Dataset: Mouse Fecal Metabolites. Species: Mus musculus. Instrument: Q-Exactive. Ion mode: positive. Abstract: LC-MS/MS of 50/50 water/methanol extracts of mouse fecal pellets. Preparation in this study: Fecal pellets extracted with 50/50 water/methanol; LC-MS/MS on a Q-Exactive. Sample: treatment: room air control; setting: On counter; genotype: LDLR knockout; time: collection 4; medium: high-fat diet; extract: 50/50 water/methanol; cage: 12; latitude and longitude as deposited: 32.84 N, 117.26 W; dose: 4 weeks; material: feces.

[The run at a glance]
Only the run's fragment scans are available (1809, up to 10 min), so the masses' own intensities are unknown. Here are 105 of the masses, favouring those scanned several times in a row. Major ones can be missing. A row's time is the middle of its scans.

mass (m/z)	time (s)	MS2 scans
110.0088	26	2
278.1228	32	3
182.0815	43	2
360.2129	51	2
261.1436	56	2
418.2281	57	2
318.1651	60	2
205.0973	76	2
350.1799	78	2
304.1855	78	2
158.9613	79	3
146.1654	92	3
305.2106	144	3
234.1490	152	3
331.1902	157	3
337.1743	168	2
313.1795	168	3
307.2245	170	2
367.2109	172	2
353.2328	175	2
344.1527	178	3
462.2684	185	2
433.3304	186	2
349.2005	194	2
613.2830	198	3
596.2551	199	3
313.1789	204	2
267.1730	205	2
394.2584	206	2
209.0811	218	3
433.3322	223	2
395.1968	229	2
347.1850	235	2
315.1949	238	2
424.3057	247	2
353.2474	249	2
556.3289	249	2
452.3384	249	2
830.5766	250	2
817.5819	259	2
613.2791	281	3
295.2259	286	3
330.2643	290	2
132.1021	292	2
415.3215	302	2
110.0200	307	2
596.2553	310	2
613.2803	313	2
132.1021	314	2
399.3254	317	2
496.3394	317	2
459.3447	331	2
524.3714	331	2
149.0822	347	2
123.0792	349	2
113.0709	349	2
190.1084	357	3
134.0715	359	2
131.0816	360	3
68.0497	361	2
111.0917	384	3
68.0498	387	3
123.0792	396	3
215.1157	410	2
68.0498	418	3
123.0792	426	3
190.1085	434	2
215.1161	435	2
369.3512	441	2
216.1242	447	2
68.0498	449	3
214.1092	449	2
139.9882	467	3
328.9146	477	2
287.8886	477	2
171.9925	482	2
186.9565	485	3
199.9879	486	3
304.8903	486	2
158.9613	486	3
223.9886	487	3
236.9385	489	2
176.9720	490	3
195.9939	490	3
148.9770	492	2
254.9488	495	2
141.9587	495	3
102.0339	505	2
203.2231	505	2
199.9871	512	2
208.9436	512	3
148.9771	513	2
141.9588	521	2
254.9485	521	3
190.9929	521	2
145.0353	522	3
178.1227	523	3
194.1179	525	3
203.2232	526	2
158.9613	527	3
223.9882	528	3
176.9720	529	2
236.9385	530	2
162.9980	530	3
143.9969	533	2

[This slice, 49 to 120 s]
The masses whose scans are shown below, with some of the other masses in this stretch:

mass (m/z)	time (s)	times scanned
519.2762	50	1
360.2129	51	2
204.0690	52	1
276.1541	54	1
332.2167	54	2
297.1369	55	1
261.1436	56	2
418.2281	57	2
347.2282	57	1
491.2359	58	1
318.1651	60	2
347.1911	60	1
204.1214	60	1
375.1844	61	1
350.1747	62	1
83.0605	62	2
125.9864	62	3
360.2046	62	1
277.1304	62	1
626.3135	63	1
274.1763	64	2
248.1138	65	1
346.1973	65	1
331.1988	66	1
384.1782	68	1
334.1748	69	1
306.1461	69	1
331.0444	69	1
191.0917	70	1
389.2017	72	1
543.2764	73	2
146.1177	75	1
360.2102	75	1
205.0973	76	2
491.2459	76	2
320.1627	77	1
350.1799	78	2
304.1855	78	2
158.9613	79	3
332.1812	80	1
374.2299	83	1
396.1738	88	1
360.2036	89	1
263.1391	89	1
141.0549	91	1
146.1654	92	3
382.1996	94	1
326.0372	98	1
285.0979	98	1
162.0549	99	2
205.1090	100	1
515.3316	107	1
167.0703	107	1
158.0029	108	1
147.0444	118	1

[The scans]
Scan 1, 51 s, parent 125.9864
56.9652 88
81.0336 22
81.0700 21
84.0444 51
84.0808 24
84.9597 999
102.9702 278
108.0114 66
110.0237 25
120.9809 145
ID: Likely calcium adduct ion: CaC3H4NO2+.

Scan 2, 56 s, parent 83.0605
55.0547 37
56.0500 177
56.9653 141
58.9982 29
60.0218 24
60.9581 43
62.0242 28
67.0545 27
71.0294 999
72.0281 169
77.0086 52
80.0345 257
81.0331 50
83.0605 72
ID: Ion formula probably C4H7N2+. The call may need more than this one scan. Some main peaks are unassigned, so the spectrum may be mixed.

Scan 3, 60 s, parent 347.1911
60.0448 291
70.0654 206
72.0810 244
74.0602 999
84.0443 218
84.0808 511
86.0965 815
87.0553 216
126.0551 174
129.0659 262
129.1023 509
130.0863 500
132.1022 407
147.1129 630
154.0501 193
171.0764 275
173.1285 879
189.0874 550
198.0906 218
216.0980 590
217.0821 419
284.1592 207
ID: Ion formula probably C14H27N4O6+.
Ranked candidates for C14H26N4O6 [M+H]+:
- Thr-Asn-Leu, CC(C)CC(NC(=O)C(CC(N)=O)NC(=O)C(N)C(C)O)C(=O)O (0.15)
- Thr-Asn-Ile, CCC(C)C(NC(=O)C(CC(N)=O)NC(=O)C(N)C(C)O)C(=O)O (0.07)
- Ser-Gln-Ile, CCC(C)C(NC(=O)C(CCC(N)=O)NC(=O)C(N)CO)C(=O)O (0.05)
- Gln-Ser-Ile, CCC(C)C(NC(=O)C(CO)NC(=O)C(N)CCC(N)=O)C(=O)O (0.04)
- other (0.69)
Fragment ions:
- 60.0448 C2H6NO+
- 70.0654 C4H8N+
- 72.0810 C4H10N+
- 74.0602 C3H8NO+
- 84.0443 C4H6NO+
- 84.0808 C5H10N+
- 86.0965 C5H12N+
- 87.0553 C3H7N2O+
- 126.0551 C6H8NO2+
- 129.0659 C5H9N2O2+
- 129.1023 C6H13N2O+
- 130.0863 C6H12NO2+
- 132.1022 C6H14NO2+
- 147.1129 C6H15N2O2+
- 154.0501 C7H8NO3+
- 171.0764 C7H11N2O3+
- 173.1285 C8H17N2O2+
- 189.0874 C7H13N2O4+
- 198.0906 C13H12NO+
- 216.0980 C8H14N3O4+
- 217.0821 C8H13N2O5+
- 284.1592 C13H22N3O4+ loss of CH5NO2

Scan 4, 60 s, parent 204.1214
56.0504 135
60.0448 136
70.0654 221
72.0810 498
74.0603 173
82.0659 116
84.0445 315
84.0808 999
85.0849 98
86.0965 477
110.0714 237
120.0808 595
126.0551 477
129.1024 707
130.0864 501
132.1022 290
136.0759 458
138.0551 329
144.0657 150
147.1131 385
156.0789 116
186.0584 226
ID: By mass alone: 144.0657 C6H10NO3+, 86.0965 C5H12N+, 84.0808 C5H10N+, 84.0445 C4H6NO+, 74.0603 C3H8NO+, 72.0810 C4H10N+, 70.0654 C4H8N+. Often a marker: 86.0965 (leucine or isoleucine immonium), 84.0808 (lysine or pipecolate immonium), 84.0445 (glutamate or glutamine fragment); isomers are possible.

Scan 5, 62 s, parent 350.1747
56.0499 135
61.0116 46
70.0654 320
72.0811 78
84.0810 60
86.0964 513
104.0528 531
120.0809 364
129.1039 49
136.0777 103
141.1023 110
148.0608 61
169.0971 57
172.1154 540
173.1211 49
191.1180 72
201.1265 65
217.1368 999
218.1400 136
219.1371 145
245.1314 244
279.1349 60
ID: Ion C14H28N3O5S+, likely [M+H]+ of C14H27N3O5S; structure open. This scan alone may not settle the call.
Fragment ions:
- 56.0499 C3H6N+
- 61.0116 C2H5S+
- 70.0654 C4H8N+
- 72.0811 C4H10N+
- 84.0810 C5H10N+
- 86.0964 C5H12N+
- 104.0528 C4H10NS+
- 120.0809 C8H10N+
- 141.1023 C7H13N2O+
- 148.0608 C5H10NO4+
- 169.0971 C8H13N2O2+
- 172.1154 C9H18NS+
- 191.1180 C11H15N2O+
- 217.1368 C10H21N2OS+
- 219.1371 C12H17N3O+•
- 245.1314 C11H21N2O2S+

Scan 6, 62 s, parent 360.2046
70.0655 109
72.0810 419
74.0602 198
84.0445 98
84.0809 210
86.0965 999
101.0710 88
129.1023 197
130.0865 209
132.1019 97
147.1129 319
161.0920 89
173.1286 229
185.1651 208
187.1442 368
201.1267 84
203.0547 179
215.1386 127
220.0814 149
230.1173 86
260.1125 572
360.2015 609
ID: By mass alone: 101.0710 C4H9N2O+, 86.0965 C5H12N+, 84.0809 C5H10N+, 84.0445 C4H6NO+, 74.0602 C3H8NO+, 72.0810 C4H10N+, 70.0655 C4H8N+. Often a marker: 86.0965 (leucine or isoleucine immonium), 84.0809 (lysine or pipecolate immonium); isomers are possible.

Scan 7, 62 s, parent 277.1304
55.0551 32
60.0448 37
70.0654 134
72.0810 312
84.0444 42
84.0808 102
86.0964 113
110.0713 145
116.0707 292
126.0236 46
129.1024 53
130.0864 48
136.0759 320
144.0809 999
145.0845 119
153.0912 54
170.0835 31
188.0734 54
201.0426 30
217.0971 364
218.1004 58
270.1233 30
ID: By mass alone: 144.0809 C10H10N+, 116.0707 C5H10NO2+, 86.0964 C5H12N+, 84.0808 C5H10N+, 72.0810 C4H10N+, 70.0654 C4H8N+.

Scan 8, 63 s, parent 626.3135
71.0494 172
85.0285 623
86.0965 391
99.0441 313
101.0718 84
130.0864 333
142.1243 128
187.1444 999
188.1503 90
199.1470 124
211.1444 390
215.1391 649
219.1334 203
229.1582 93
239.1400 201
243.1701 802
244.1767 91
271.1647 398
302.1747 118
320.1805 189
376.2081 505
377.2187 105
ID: By mass alone: 101.0718 C4H9N2O+, 86.0965 C5H12N+, 85.0285 C4H5O2+. Often a marker: 86.0965 (leucine or isoleucine immonium); isomers are possible.

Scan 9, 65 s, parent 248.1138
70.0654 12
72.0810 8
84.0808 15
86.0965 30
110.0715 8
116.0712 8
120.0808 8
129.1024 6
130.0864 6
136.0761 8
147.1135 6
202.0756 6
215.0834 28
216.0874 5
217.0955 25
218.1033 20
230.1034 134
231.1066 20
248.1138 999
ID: Ion formula probably C11H14N5O2+. This scan alone may not settle the call.
Fragment ions:
- 70.0654 C4H8N+
- 72.0810 C4H10N+
- 84.0808 C5H10N+
- 110.0715 C5H8N3+
- 116.0712 C5H10NO2+
- 120.0808 C8H10N+
- 136.0761 C8H10NO+
- 217.0955 C10H11N5O+•
- 218.1033 C10H12N5O+ loss of CH2O
- 230.1034 C11H12N5O+ loss of H2O
- 248.1138 precursor

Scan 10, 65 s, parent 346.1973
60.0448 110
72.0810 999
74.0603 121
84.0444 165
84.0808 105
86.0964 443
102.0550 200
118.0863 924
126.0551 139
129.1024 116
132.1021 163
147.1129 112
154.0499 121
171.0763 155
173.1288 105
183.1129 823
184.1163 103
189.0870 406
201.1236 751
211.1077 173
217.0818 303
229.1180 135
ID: Tentatively Glu-Val-Val, CC(C)C(NC(=O)C(NC(=O)C(N)CCC(=O)O)C(C)C)C(=O)O or a related isomer (C15H27N3O6, [M+H]+). Class: Polypeptides.
Fragment ions:
- 60.0448 C2H6NO+
- 72.0810 C4H10N+
- 74.0603 C3H8NO+
- 84.0444 C4H6NO+
- 84.0808 C5H10N+
- 86.0964 C5H12N+
- 102.0550 C4H8NO2+
- 118.0863 C5H12NO2+
- 126.0551 C6H8NO2+
- 129.1024 C6H13N2O+
- 132.1021 C6H14NO2+
- 147.1129 C6H15N2O2+
- 154.0499 C7H8NO3+
- 171.0763 C7H11N2O3+
- 173.1288 C8H17N2O2+
- 183.1129 C9H15N2O2+
- 189.0870 C7H13N2O4+
- 201.1236 C9H17N2O3+
- 211.1077 C10H15N2O3+
- 217.0818 C8H13N2O5+
- 229.1180 C10H17N2O4+

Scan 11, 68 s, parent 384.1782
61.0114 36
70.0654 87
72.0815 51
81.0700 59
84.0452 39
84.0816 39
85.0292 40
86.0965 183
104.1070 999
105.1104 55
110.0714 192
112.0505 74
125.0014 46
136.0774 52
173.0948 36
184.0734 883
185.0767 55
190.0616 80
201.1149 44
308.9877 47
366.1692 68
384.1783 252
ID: Tentatively the lipid LPC 7:1;O (C15H30NO8P, [M+H]+).
Fragment ions:
- 70.0654 C4H8N+
- 72.0815 C4H10N+
- 81.0700 C6H9+
- 85.0292 C4H5O2+
- 86.0965 C5H12N+
- 104.1070 C5H14NO+
- 184.0734 C5H15NO4P+
- 190.0616 C7H13NO3P+
- 366.1692 C15H29NO7P+ loss of H2O
- 384.1783 precursor

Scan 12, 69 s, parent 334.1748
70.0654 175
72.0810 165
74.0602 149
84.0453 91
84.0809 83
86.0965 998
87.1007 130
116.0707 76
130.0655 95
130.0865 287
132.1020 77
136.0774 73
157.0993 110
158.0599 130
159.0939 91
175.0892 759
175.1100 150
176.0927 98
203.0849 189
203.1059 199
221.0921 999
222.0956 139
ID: Ion C17H24N3O4+, likely [M+H]+ of C17H23N3O4; structure open. This scan alone may not settle the call.
Ranked candidates for C17H23N3O4 [M+H]+:
- CC(C)CC(NC(=O)C(N)CC1C(=O)Nc2ccccc21)C(=O)O (0.09)
- CC(C)CC(N)C(=O)NC(CC1C(=O)Nc2ccccc21)C(=O)O (in silico) (0.05)
- other (0.86)
Fragment ions:
- 70.0654 C4H8N+
- 72.0810 C4H10N+
- 74.0602 C3H8NO+
- 84.0453 C4H6NO+
- 84.0809 C5H10N+
- 86.0965 C5H12N+
- 116.0707 C5H10NO2+
- 130.0655 C9H8N+
- 130.0865 C6H12NO2+
- 132.1020 C6H14NO2+
- 158.0599 C10H8NO+
- 175.1100 C10H13N3+•
- 203.0849 C16H11+
- 203.1059 C13H15O2+
- 221.0921 C11H13N2O3+

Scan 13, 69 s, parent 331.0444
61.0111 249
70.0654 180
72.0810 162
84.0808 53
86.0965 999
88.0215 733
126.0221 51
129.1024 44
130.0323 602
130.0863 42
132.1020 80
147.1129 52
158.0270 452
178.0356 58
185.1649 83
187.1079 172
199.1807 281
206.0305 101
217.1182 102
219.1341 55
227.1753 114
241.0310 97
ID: [M+H]+ of C9H18N2O5S3; best candidate, uncertain: CSCSCC(NC(C)=O)C(=O)NCCS(=O)(=O)O. Class: Carboxylic acids and derivatives.
Ranked candidates for C9H18N2O5S3 [M+H]+:
- CSCSCC(NC(C)=O)C(=O)NCCS(=O)(=O)O (0.50)
- other (0.50)
Fragment ions:
- 61.0111 C2H5S+
- 70.0654 C4H8N+
- 72.0810 C4H10N+
- 84.0808 C5H10N+
- 86.0965 C5H12N+
- 88.0215 C3H6NS+
- 126.0221 C2H8NO3S+
- 129.1024 C6H13N2O+
- 130.0323 C5H8NOS+
- 130.0863 C6H12NO2+
- 132.1020 C6H14NO2+
- 147.1129 C6H15N2O2+
- 158.0270 C6H8NO2S+
- 178.0356 C6H12NOS2+
- 206.0305 C7H12NO2S2+
- 241.0310 C6H13N2O4S2+ loss of C3H6OS

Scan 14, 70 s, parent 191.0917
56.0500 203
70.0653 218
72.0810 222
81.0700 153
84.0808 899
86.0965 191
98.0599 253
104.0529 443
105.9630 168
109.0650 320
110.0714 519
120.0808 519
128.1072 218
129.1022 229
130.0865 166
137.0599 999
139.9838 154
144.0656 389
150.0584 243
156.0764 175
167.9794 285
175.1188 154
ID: Precursor loses 3 H2O to 137.0599. By mass alone: 144.0656 C6H10NO3+, 120.0808 C8H10N+, 86.0965 C5H12N+, 84.0808 C5H10N+, 81.0700 C6H9+, 72.0810 C4H10N+, 70.0653 C4H8N+, 56.0500 C3H6N+. Often a marker: 120.0808 (phenylalanine immonium), 86.0965 (leucine or isoleucine immonium), 84.0808 (lysine or pipecolate immonium); isomers are possible.

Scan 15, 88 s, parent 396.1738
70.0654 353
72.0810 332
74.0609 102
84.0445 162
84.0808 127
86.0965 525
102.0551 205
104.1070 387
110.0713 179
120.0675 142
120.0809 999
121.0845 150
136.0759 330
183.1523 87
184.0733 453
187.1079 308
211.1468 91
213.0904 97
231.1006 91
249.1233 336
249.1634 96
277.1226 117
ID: By mass alone: 120.0809 C8H10N+, 104.1070 C5H14NO+, 102.0551 C4H8NO2+, 86.0965 C5H12N+, 84.0808 C5H10N+, 84.0445 C4H6NO+, 74.0609 C3H8NO+, 72.0810 C4H10N+, 70.0654 C4H8N+. Often a marker: 120.0809 (phenylalanine immonium), 104.1070 (choline), 84.0445 (glutamate or glutamine fragment); isomers are possible.

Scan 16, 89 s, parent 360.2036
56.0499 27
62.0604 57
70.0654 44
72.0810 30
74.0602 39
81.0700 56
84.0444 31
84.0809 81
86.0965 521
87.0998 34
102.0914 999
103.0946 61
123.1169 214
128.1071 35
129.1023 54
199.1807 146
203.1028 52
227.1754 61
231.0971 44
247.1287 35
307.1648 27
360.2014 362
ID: By mass alone: 123.1169 C9H15+, 86.0965 C5H12N+, 84.0809 C5H10N+, 81.0700 C6H9+, 62.0604 C2H8NO+. Often a marker: 86.0965 (leucine or isoleucine immonium); isomers are possible. Tentative formulas, best first: C16H31N3O4P+, score 0.09.

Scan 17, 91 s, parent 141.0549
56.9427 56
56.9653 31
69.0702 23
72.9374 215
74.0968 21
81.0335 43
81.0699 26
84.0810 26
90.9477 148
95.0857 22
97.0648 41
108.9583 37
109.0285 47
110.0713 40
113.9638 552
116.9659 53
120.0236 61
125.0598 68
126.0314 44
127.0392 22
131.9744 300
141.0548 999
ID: Ion C7H9O3+, likely [M+H]+ of C7H8O3; structure open. Some main peaks are unassigned, so the spectrum may be mixed.

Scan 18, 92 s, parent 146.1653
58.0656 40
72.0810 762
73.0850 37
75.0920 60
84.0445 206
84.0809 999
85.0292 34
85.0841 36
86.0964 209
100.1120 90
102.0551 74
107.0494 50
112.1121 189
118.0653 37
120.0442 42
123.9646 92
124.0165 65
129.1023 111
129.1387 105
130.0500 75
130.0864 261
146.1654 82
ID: [M+H]+ of C7H19N3; best candidate, uncertain: spermidine, NCCCCNCCCN. Some main peaks are unassigned, so the spectrum may be mixed.

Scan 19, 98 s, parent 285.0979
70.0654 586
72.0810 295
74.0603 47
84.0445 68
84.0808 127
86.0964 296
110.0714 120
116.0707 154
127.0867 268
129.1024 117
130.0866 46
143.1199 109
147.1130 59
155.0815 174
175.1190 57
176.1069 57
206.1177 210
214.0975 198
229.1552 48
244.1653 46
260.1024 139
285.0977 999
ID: By mass alone: 116.0707 C5H10NO2+, 86.0964 C5H12N+, 84.0808 C5H10N+, 84.0445 C4H6NO+, 74.0603 C3H8NO+, 72.0810 C4H10N+, 70.0654 C4H8N+. Often a marker: 86.0964 (leucine or isoleucine immonium), 84.0808 (lysine or pipecolate immonium), 70.0654 (proline immonium); isomers are possible. Tentative formulas, best first: C14H13N4O3+, score 0.27.

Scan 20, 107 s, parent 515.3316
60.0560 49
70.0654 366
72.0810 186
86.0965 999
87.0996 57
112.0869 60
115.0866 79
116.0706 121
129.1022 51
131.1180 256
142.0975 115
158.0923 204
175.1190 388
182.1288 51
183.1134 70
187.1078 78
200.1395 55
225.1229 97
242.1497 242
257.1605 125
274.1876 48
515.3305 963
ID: Ion formula probably C22H43N8O6+.
Fragment ions:
- 70.0654 C4H8N+
- 72.0810 C4H10N+
- 86.0965 C5H12N+
- 112.0869 C5H10N3+
- 115.0866 C5H11N2O+
- 116.0706 C5H10NO2+
- 129.1022 C6H13N2O+
- 131.1180 C6H15N2O+
- 142.0975 C6H12N3O+
- 158.0923 C6H12N3O2+
- 175.1190 C6H15N4O2+
- 182.1288 C9H16N3O+
- 183.1134 C9H15N2O2+
- 187.1078 C8H15N2O3+
- 200.1395 C9H18N3O2+
- 225.1229 C11H17N2O3+
- 242.1497 C11H20N3O3+
- 257.1605 C11H21N4O3+
- 274.1876 C11H24N5O3+
- 515.3305 precursor

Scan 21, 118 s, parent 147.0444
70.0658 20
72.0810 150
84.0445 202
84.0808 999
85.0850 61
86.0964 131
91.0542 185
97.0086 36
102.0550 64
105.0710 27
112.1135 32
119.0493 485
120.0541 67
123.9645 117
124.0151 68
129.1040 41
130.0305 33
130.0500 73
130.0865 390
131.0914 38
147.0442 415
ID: Precursor loses CO to 119.0493. By mass alone: 91.0542 C7H7+, 84.0808 C5H10N+, 84.0445 C4H6NO+, 72.0810 C4H10N+. Often a marker: 91.0542 (benzyl or tropylium), 84.0808 (lysine or pipecolate immonium), 84.0445 (glutamate or glutamine fragment); isomers are possible.

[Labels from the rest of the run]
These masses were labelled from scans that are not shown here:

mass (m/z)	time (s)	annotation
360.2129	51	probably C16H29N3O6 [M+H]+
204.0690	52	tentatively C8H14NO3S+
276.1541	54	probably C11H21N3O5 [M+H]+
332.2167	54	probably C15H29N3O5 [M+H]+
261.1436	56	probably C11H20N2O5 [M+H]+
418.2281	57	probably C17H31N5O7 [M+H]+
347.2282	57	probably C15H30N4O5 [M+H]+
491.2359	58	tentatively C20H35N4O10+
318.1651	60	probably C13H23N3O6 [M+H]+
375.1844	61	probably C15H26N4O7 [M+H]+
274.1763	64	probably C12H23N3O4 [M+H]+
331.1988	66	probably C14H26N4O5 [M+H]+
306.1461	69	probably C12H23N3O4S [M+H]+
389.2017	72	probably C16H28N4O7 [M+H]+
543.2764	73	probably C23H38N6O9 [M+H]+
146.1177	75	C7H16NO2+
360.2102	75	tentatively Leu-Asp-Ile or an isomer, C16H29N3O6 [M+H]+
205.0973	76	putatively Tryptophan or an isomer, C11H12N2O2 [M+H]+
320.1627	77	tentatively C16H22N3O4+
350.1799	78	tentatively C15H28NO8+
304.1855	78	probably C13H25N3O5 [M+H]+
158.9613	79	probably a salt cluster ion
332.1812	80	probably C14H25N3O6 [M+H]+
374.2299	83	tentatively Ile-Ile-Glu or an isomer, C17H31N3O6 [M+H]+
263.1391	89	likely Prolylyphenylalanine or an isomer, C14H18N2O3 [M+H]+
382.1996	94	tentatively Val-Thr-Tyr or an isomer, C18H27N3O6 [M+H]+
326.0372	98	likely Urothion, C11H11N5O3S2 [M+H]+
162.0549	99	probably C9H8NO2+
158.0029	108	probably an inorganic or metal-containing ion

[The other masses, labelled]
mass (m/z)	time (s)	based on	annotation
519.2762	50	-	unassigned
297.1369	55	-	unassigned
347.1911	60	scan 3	tentatively C14H27N4O6+
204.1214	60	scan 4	unassigned
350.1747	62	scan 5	probably C14H27N3O5S [M+H]+
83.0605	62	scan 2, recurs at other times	tentatively C4H7N2+ (the spectrum may be mixed) (perhaps background, or a peak's tail)
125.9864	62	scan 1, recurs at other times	probably a calcium adduct ion (perhaps background, or a peak's tail)
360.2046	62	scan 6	unassigned
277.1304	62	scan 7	unassigned
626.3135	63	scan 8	unassigned
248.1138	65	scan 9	tentatively C11H14N5O2+
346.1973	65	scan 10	tentatively Glu-Val-Val or an isomer, C15H27N3O6 [M+H]+
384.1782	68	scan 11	tentatively LPC 7:1;O, C15H30NO8P [M+H]+
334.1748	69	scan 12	probably C17H23N3O4 [M+H]+
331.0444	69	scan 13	tentatively CSCSCC(NC(C)=O)C(=O)NCCS(=O)(=O)O, C9H18N2O5S3 [M+H]+
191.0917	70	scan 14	unassigned
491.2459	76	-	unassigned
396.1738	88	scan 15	unassigned
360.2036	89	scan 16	unassigned
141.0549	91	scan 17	probably C7H8O3 [M+H]+ (the spectrum may be mixed)
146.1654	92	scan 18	tentatively spermidine, C7H19N3 [M+H]+ (the spectrum may be mixed)
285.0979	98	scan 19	unassigned
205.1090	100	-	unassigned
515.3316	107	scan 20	tentatively C22H43N8O6+
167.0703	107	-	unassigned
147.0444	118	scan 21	unassigned